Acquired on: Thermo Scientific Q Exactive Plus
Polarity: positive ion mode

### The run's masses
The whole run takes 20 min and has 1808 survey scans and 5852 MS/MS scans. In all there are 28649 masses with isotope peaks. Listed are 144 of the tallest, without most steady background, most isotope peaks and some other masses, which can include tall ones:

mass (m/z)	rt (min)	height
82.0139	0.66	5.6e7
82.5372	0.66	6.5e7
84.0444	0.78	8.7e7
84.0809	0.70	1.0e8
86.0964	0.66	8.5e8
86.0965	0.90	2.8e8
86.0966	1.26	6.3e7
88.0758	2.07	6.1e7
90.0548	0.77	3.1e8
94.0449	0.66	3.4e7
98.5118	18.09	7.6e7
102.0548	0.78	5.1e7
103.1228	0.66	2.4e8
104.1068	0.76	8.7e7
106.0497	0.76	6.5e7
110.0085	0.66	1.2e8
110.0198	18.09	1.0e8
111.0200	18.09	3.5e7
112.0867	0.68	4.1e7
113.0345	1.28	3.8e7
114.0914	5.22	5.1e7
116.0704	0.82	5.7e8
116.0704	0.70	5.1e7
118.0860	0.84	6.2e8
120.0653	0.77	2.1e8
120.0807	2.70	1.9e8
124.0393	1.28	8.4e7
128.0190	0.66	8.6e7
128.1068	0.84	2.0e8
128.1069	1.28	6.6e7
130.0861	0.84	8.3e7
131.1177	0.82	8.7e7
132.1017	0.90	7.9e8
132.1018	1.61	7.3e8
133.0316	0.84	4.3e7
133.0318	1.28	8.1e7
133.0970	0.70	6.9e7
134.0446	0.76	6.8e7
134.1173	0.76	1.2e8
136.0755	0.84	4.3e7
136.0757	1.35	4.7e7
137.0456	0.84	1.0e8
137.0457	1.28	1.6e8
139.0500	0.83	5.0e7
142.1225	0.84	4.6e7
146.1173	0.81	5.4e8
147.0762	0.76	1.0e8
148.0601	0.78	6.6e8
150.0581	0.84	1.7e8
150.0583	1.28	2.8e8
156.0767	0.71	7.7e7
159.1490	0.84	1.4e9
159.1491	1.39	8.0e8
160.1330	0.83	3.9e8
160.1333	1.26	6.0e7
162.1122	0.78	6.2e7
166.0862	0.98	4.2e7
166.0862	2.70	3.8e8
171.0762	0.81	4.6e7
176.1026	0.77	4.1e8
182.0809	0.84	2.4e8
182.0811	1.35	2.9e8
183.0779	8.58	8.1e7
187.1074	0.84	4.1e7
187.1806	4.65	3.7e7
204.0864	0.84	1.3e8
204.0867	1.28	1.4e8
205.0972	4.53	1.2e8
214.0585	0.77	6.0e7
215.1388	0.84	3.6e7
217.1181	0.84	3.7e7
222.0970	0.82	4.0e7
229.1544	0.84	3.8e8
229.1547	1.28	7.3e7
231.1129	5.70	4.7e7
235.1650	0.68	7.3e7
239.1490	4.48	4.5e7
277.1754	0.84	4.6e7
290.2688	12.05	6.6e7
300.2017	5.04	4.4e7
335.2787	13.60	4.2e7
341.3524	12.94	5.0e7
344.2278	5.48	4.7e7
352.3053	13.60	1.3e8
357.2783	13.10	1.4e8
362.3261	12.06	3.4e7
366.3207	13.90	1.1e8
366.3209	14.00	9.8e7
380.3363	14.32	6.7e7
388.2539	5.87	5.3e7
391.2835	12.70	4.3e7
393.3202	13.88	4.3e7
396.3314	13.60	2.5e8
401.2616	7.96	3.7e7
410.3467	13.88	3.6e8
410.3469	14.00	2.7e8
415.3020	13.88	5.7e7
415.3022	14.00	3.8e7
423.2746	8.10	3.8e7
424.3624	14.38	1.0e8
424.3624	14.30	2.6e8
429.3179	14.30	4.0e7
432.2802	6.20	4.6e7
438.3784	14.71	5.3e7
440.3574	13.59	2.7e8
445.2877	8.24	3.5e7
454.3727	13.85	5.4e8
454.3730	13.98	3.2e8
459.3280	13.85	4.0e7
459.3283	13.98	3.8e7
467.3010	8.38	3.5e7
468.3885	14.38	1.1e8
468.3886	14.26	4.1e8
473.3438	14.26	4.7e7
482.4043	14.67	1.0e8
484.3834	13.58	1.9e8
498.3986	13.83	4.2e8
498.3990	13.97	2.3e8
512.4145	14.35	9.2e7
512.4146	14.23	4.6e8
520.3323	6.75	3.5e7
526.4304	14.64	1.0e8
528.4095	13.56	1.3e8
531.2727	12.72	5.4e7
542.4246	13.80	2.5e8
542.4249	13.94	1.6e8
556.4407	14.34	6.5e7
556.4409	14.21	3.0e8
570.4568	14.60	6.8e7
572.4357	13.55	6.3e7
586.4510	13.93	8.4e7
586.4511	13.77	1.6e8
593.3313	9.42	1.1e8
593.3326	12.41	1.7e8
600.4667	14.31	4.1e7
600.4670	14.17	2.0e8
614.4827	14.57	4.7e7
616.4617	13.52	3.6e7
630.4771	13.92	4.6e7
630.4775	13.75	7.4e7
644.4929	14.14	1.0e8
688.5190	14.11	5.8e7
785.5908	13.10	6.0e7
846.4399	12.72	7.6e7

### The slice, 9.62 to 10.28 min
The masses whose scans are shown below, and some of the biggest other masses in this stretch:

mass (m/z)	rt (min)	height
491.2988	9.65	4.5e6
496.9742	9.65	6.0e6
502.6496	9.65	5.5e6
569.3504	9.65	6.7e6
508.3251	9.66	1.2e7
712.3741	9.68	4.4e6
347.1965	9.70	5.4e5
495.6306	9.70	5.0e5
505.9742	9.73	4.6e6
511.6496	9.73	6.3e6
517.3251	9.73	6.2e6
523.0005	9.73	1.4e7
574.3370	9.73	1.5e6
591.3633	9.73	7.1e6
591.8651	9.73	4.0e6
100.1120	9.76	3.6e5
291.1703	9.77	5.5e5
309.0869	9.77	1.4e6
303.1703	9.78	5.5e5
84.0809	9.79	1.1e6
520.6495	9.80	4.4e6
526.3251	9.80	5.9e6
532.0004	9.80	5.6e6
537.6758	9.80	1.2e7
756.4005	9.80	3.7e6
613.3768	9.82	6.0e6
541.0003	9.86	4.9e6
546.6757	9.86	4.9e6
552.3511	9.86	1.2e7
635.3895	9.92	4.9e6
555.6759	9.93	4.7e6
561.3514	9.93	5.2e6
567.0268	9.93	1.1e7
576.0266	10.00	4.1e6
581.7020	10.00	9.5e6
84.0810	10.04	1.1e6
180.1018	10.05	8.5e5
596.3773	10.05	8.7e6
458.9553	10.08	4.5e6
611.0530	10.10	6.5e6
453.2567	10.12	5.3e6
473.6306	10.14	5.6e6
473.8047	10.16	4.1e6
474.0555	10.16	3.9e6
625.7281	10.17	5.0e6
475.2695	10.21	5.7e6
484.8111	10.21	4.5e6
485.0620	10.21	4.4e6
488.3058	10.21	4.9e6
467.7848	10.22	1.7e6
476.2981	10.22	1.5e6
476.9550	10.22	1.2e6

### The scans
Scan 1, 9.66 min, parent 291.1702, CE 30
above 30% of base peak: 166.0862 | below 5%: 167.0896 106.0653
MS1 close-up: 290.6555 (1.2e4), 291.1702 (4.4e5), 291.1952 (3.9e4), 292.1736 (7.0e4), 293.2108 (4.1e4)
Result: Tentative composition C16H23N2O3+. Confidence 0.64. Class: Benzene and substituted derivatives.
Peak assignments: 166.0862 = C9H12NO2+

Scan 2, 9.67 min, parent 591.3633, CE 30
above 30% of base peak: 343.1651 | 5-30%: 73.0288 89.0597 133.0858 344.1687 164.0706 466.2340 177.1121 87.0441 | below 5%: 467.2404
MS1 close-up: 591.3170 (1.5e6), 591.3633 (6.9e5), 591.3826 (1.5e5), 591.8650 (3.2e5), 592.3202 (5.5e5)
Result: Reads as multiply charged ion. This ion alone may not settle the call. Confidence 0.90. The spectrum may be mixed.

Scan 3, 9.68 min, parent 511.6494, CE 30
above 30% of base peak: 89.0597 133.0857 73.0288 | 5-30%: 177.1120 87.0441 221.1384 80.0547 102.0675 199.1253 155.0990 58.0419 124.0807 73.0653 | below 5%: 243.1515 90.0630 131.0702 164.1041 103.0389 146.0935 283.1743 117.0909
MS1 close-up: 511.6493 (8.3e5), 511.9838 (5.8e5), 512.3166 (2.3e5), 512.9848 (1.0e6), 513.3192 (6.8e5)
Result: Reads as multiply charged ion. This ion alone may not settle the call. Confidence 0.90. The spectrum may be mixed.

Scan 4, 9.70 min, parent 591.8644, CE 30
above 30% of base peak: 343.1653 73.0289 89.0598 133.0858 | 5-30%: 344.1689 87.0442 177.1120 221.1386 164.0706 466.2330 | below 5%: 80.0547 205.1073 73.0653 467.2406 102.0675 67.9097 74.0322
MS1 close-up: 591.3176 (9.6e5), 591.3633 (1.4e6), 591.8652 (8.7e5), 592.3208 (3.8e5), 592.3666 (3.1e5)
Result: Low-mass fragments fit 133.0858 C6H13O3+, 89.0598 C4H9O2+, 87.0442 C4H7O2+, 73.0289 C3H5O2+. Commonly read as 133.0858 (polyethylene glycol unit), 89.0598 (polyethylene glycol unit), though other structures fit. No formula scored well. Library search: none. The spectrum may be mixed.

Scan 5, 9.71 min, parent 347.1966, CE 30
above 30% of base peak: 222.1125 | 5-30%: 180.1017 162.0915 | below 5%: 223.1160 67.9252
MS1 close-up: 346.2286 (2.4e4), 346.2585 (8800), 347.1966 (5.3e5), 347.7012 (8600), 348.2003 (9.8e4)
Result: Candidate ion formulas, none certain: C19H27N2O4+ 0.88. Top candidate: [M+H]+ of C19H26N2O4. Assuming C19H27N2O4+: assigned ions: 222.1125 C12H16NO3+, 180.1017 C10H14NO2+, 162.0915 C10H12NO+. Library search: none.

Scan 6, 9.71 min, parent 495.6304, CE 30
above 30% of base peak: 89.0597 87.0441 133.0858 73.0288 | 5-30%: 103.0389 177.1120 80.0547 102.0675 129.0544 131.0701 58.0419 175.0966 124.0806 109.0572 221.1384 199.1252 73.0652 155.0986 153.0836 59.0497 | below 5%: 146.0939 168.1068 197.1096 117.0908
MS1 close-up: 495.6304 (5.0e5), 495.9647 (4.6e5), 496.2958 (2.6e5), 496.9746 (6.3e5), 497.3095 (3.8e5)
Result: Low-mass fragments fit 133.0858 C6H13O3+, 131.0701 C6H11O3+, 129.0544 C6H9O3+, 103.0389 C4H7O3+, 89.0597 C4H9O2+, 87.0441 C4H7O2+, 73.0652 C4H9O+, 73.0288 C3H5O2+, 59.0497 C3H7O+. Commonly read as 133.0858 (polyethylene glycol unit), 89.0597 (polyethylene glycol unit), though other structures fit. No formula scored well. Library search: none. The spectrum may be mixed.

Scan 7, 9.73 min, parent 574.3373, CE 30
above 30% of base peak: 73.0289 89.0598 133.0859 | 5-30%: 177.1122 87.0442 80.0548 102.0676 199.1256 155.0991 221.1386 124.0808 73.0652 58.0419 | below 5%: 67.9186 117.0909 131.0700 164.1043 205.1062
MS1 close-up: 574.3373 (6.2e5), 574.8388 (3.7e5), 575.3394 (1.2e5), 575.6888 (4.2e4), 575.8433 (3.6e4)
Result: Low-mass fragments fit 133.0859 C6H13O3+, 89.0598 C4H9O2+, 87.0442 C4H7O2+, 73.0652 C4H9O+, 73.0289 C3H5O2+. Commonly read as 133.0859 (polyethylene glycol unit), 89.0598 (polyethylene glycol unit), though other structures fit. No formula scored well. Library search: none.

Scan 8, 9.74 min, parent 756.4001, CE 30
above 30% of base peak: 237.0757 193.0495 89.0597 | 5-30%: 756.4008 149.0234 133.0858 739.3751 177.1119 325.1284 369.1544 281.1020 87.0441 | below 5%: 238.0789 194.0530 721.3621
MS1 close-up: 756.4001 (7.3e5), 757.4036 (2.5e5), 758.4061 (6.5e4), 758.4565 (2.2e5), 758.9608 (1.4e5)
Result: Ion C34H62NO17+, likely [M+NH4]+ of C34H58O17; structure open. Confidence 0.70.
Peak assignments: 756.4008 = C34H62NO17+ precursor | 739.3751 = C34H59O17+ | 369.1544 = C18H25O8+ | 325.1284 = C16H21O7+ | 281.1020 = C14H17O6+ | 237.0757 = C12H13O5+ | 193.0495 = C10H9O4+ | 177.1119 = C8H17O4+ | 149.0234 = C8H5O3+ | 133.0858 = C6H13O3+ | 89.0597 = C4H9O2+ | 87.0441 = C4H7O2+

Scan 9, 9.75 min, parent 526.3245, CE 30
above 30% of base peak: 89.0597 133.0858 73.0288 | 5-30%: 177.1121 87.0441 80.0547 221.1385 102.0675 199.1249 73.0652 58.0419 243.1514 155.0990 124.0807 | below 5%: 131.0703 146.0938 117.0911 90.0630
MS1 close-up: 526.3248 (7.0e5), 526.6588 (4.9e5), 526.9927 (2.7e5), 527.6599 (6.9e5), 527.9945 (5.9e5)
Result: Reads as multiply charged ion. This ion alone may not settle the call. Confidence 0.90. The spectrum may be mixed.

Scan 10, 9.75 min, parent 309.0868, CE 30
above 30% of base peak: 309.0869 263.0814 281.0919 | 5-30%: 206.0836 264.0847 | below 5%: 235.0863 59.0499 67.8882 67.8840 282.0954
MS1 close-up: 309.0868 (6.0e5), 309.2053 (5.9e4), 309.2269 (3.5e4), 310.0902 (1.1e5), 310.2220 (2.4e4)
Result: [M+H]+ of C17H12N2O4, probably Flazin, O=C(O)c1cc2c([nH]c3ccccc32)c(-c2ccc(CO)o2)n1. Confidence 0.79. Class: Harmala alkaloids.
Candidates for C17H12N2O4 [M+H]+, with the chance of each: Flazin, O=C(O)c1cc2c([nH]c3ccccc32)c(-c2ccc(CO)o2)n1 (79%) | not listed (21%)
Peak assignments: 309.0869 = C17H13N2O4+ precursor | 281.0919 = C16H13N2O3+ | 263.0814 = C16H11N2O2+ | 235.0863 = C15H11N2O+

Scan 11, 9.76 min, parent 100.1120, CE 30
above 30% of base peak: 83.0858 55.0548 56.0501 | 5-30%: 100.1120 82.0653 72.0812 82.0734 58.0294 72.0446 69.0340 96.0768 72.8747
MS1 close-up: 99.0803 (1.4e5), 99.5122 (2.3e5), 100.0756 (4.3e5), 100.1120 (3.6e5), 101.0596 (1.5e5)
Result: The ion is C6H14N+. Confidence 1.00. Class: Organonitrogen compounds. Possibly formed in the source.
Peak assignments: 100.1120 = C6H14N+ precursor | 83.0858 = C6H11+ | 72.0812 = C4H10N+ | 56.0501 = C3H6N+ | 55.0548 = C4H7+

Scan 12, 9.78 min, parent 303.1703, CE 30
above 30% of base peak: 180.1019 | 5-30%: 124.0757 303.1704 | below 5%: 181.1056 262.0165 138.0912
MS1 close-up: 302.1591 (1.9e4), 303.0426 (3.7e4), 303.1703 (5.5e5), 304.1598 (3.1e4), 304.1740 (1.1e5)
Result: Tentative composition C17H23N2O3+. Confidence 0.53.
Peak assignments: 303.1704 = C17H23N2O3+ precursor | 180.1019 = C10H14NO2+ | 124.0757 = C7H10NO+

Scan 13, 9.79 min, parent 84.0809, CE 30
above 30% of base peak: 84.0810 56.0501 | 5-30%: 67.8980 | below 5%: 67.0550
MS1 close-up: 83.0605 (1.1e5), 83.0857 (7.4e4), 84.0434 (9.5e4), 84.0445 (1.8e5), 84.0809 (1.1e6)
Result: The ion is C5H10N+. Confidence 0.99.
Candidates, with the chance of each: Prolinol, OCC1CCCN1 as [M+H-H2O]+ (11%) | Tetrahydropyridine, C1=CNCCC1 as [M+H]+ (3%) | piperidin-4-ol, OC1CCNCC1 as [M+H-H2O]+ (3%) | not listed (83%)
Peak assignments: 84.0810 = C5H10N+ precursor | 67.0550 = C5H7+ | 56.0501 = C3H6N+

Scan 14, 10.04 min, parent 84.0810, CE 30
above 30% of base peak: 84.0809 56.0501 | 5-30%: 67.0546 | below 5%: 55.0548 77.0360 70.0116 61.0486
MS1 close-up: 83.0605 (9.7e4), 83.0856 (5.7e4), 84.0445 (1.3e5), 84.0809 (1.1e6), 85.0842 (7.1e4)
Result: The ion is C5H10N+. Confidence 1.00.
Candidates, with the chance of each: Prolinol, OCC1CCCN1 as [M+H-H2O]+ (21%) | piperidin-3-ol, OC1CCCNC1 as [M+H-H2O]+ (10%) | Tetrahydropyridine, C1=CNCCC1 as [M+H]+ (5%) | not listed (64%)
Peak assignments: 84.0809 = C5H10N+ precursor | 67.0546 = C5H7+ | 56.0501 = C3H6N+ | 55.0548 = C4H7+

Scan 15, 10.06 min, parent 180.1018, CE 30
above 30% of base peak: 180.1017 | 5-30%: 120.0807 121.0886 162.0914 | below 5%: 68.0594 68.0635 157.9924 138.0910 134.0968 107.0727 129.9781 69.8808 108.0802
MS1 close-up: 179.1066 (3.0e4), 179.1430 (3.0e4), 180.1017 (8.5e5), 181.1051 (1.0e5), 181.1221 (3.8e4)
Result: The ion is C10H14NO2+. Confidence 1.00. Class: Pyridines and derivatives.
Peak assignments: 180.1017 = C10H14NO2+ precursor | 162.0914 = C10H12NO+ | 138.0910 = C8H12NO+ | 134.0968 = C9H12N+ | 121.0886 = C8H11N+• | 120.0807 = C8H10N+ | 108.0802 = C7H10N+

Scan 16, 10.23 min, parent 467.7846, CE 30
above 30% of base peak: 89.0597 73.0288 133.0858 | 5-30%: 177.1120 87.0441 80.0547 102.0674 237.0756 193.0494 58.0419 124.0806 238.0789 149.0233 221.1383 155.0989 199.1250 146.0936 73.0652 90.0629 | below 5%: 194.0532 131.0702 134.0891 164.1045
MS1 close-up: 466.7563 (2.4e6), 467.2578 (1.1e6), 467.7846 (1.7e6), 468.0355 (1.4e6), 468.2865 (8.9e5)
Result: Low-mass fragments fit 133.0858 C6H13O3+, 89.0597 C4H9O2+, 87.0441 C4H7O2+, 73.0652 C4H9O+, 73.0288 C3H5O2+. Commonly read as 133.0858 (polyethylene glycol unit), 89.0597 (polyethylene glycol unit), though other structures fit. No formula scored well. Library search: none. The spectrum may be mixed.

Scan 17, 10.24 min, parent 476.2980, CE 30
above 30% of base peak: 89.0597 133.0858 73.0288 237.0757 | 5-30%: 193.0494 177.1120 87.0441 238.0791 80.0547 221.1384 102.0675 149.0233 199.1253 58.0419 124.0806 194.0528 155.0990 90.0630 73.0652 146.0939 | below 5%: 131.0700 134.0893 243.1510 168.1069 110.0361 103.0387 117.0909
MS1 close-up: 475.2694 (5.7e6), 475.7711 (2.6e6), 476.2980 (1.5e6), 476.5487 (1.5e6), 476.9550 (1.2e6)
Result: Low-mass fragments fit 133.0858 C6H13O3+, 89.0597 C4H9O2+, 87.0441 C4H7O2+, 73.0652 C4H9O+, 73.0288 C3H5O2+. Commonly read as 133.0858 (polyethylene glycol unit), 89.0597 (polyethylene glycol unit), though other structures fit. No formula scored well. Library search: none. The spectrum may be mixed.

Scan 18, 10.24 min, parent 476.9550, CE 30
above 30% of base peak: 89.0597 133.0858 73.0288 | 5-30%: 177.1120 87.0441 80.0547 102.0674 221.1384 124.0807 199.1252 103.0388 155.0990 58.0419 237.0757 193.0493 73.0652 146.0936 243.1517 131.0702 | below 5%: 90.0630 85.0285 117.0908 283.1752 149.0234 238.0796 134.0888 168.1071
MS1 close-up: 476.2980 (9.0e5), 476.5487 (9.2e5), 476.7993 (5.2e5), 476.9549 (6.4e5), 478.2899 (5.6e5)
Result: Low-mass fragments fit 133.0858 C6H13O3+, 131.0702 C6H11O3+, 103.0388 C4H7O3+, 89.0597 C4H9O2+, 87.0441 C4H7O2+, 73.0652 C4H9O+, 73.0288 C3H5O2+. Commonly read as 133.0858 (polyethylene glycol unit), 89.0597 (polyethylene glycol unit), though other structures fit. No formula scored well. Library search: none. The spectrum may be mixed.

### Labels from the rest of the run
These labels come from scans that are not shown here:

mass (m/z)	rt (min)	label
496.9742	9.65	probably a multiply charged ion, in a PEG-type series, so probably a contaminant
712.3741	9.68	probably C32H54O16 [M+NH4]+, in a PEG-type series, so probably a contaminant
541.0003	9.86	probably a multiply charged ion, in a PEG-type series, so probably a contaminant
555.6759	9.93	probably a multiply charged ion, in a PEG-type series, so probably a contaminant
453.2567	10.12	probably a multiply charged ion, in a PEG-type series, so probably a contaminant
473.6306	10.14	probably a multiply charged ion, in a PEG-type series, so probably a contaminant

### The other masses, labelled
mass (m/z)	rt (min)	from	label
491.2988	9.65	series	probably an ethoxylated polymer, one of a series 44.026 Da apart in neutral mass
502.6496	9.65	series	probably an ethoxylated polymer, one of a series 44.026 Da apart in neutral mass
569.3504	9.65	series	probably an ethoxylated polymer, one of a series 44.026 Da apart in neutral mass
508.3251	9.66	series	probably an ethoxylated polymer, one of a series 44.026 Da apart in neutral mass
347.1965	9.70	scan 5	unassigned
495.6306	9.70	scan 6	unassigned
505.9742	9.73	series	probably an ethoxylated polymer, one of a series 44.026 Da apart in neutral mass
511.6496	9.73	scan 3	probably a multiply charged ion, in a PEG-type series, so probably a contaminant
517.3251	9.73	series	probably an ethoxylated polymer, one of a series 44.026 Da apart in neutral mass
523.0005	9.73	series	probably an ethoxylated polymer, one of a series 44.026 Da apart in neutral mass
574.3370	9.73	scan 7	unassigned
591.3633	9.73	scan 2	probably a multiply charged ion
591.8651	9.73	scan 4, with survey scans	probably an isotope peak of 591.3633
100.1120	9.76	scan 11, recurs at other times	C6H14N+ (perhaps background, or a peak's tail)
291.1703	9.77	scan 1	tentatively C16H23N2O3+
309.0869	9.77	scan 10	likely Flazin, C17H12N2O4 [M+H]+
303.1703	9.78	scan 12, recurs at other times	tentatively C17H23N2O3+ (perhaps background, or a peak's tail)
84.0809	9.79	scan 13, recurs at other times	C5H10N+ (perhaps background, or a peak's tail)
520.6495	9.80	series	probably an ethoxylated polymer, one of a series 44.026 Da apart in neutral mass
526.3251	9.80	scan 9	probably a multiply charged ion, in a PEG-type series, so probably a contaminant
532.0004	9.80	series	probably an ethoxylated polymer, one of a series 44.026 Da apart in neutral mass
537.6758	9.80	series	probably an ethoxylated polymer, one of a series 44.026 Da apart in neutral mass
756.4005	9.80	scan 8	probably C34H58O17 [M+NH4]+, in a PEG-type series, so probably a contaminant
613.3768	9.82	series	probably an ethoxylated polymer, one of a series 44.026 Da apart in neutral mass
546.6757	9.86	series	probably an ethoxylated polymer, one of a series 44.026 Da apart in neutral mass
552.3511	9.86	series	probably an ethoxylated polymer, one of a series 44.026 Da apart in neutral mass
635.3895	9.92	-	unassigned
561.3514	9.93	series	probably an ethoxylated polymer, one of a series 44.026 Da apart in neutral mass
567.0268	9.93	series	probably an ethoxylated polymer, one of a series 44.026 Da apart in neutral mass
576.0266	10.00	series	probably an ethoxylated polymer, one of a series 44.026 Da apart in neutral mass
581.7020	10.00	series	probably an ethoxylated polymer, one of a series 44.026 Da apart in neutral mass
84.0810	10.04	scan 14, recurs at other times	C5H10N+ (perhaps background, or a peak's tail)
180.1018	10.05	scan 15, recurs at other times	C10H14NO2+ (perhaps background, or a peak's tail)
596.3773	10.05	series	probably an ethoxylated polymer, one of a series 44.026 Da apart in neutral mass
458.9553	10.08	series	probably an ethoxylated polymer, one of a series 44.026 Da apart in neutral mass
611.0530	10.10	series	probably an ethoxylated polymer, one of a series 44.026 Da apart in neutral mass
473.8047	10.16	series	probably an ethoxylated polymer, one of a series 44.026 Da apart in neutral mass
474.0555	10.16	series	probably an ethoxylated polymer, one of a series 44.026 Da apart in neutral mass
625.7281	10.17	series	probably an ethoxylated polymer, one of a series 44.026 Da apart in neutral mass
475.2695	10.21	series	probably an ethoxylated polymer, one of a series 44.026 Da apart in neutral mass
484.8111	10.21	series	probably an ethoxylated polymer, one of a series 44.026 Da apart in neutral mass
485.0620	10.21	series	probably an ethoxylated polymer, one of a series 44.026 Da apart in neutral mass
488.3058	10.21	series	probably an ethoxylated polymer, one of a series 44.026 Da apart in neutral mass
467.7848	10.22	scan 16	unassigned
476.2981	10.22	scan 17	unassigned
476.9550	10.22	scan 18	unassigned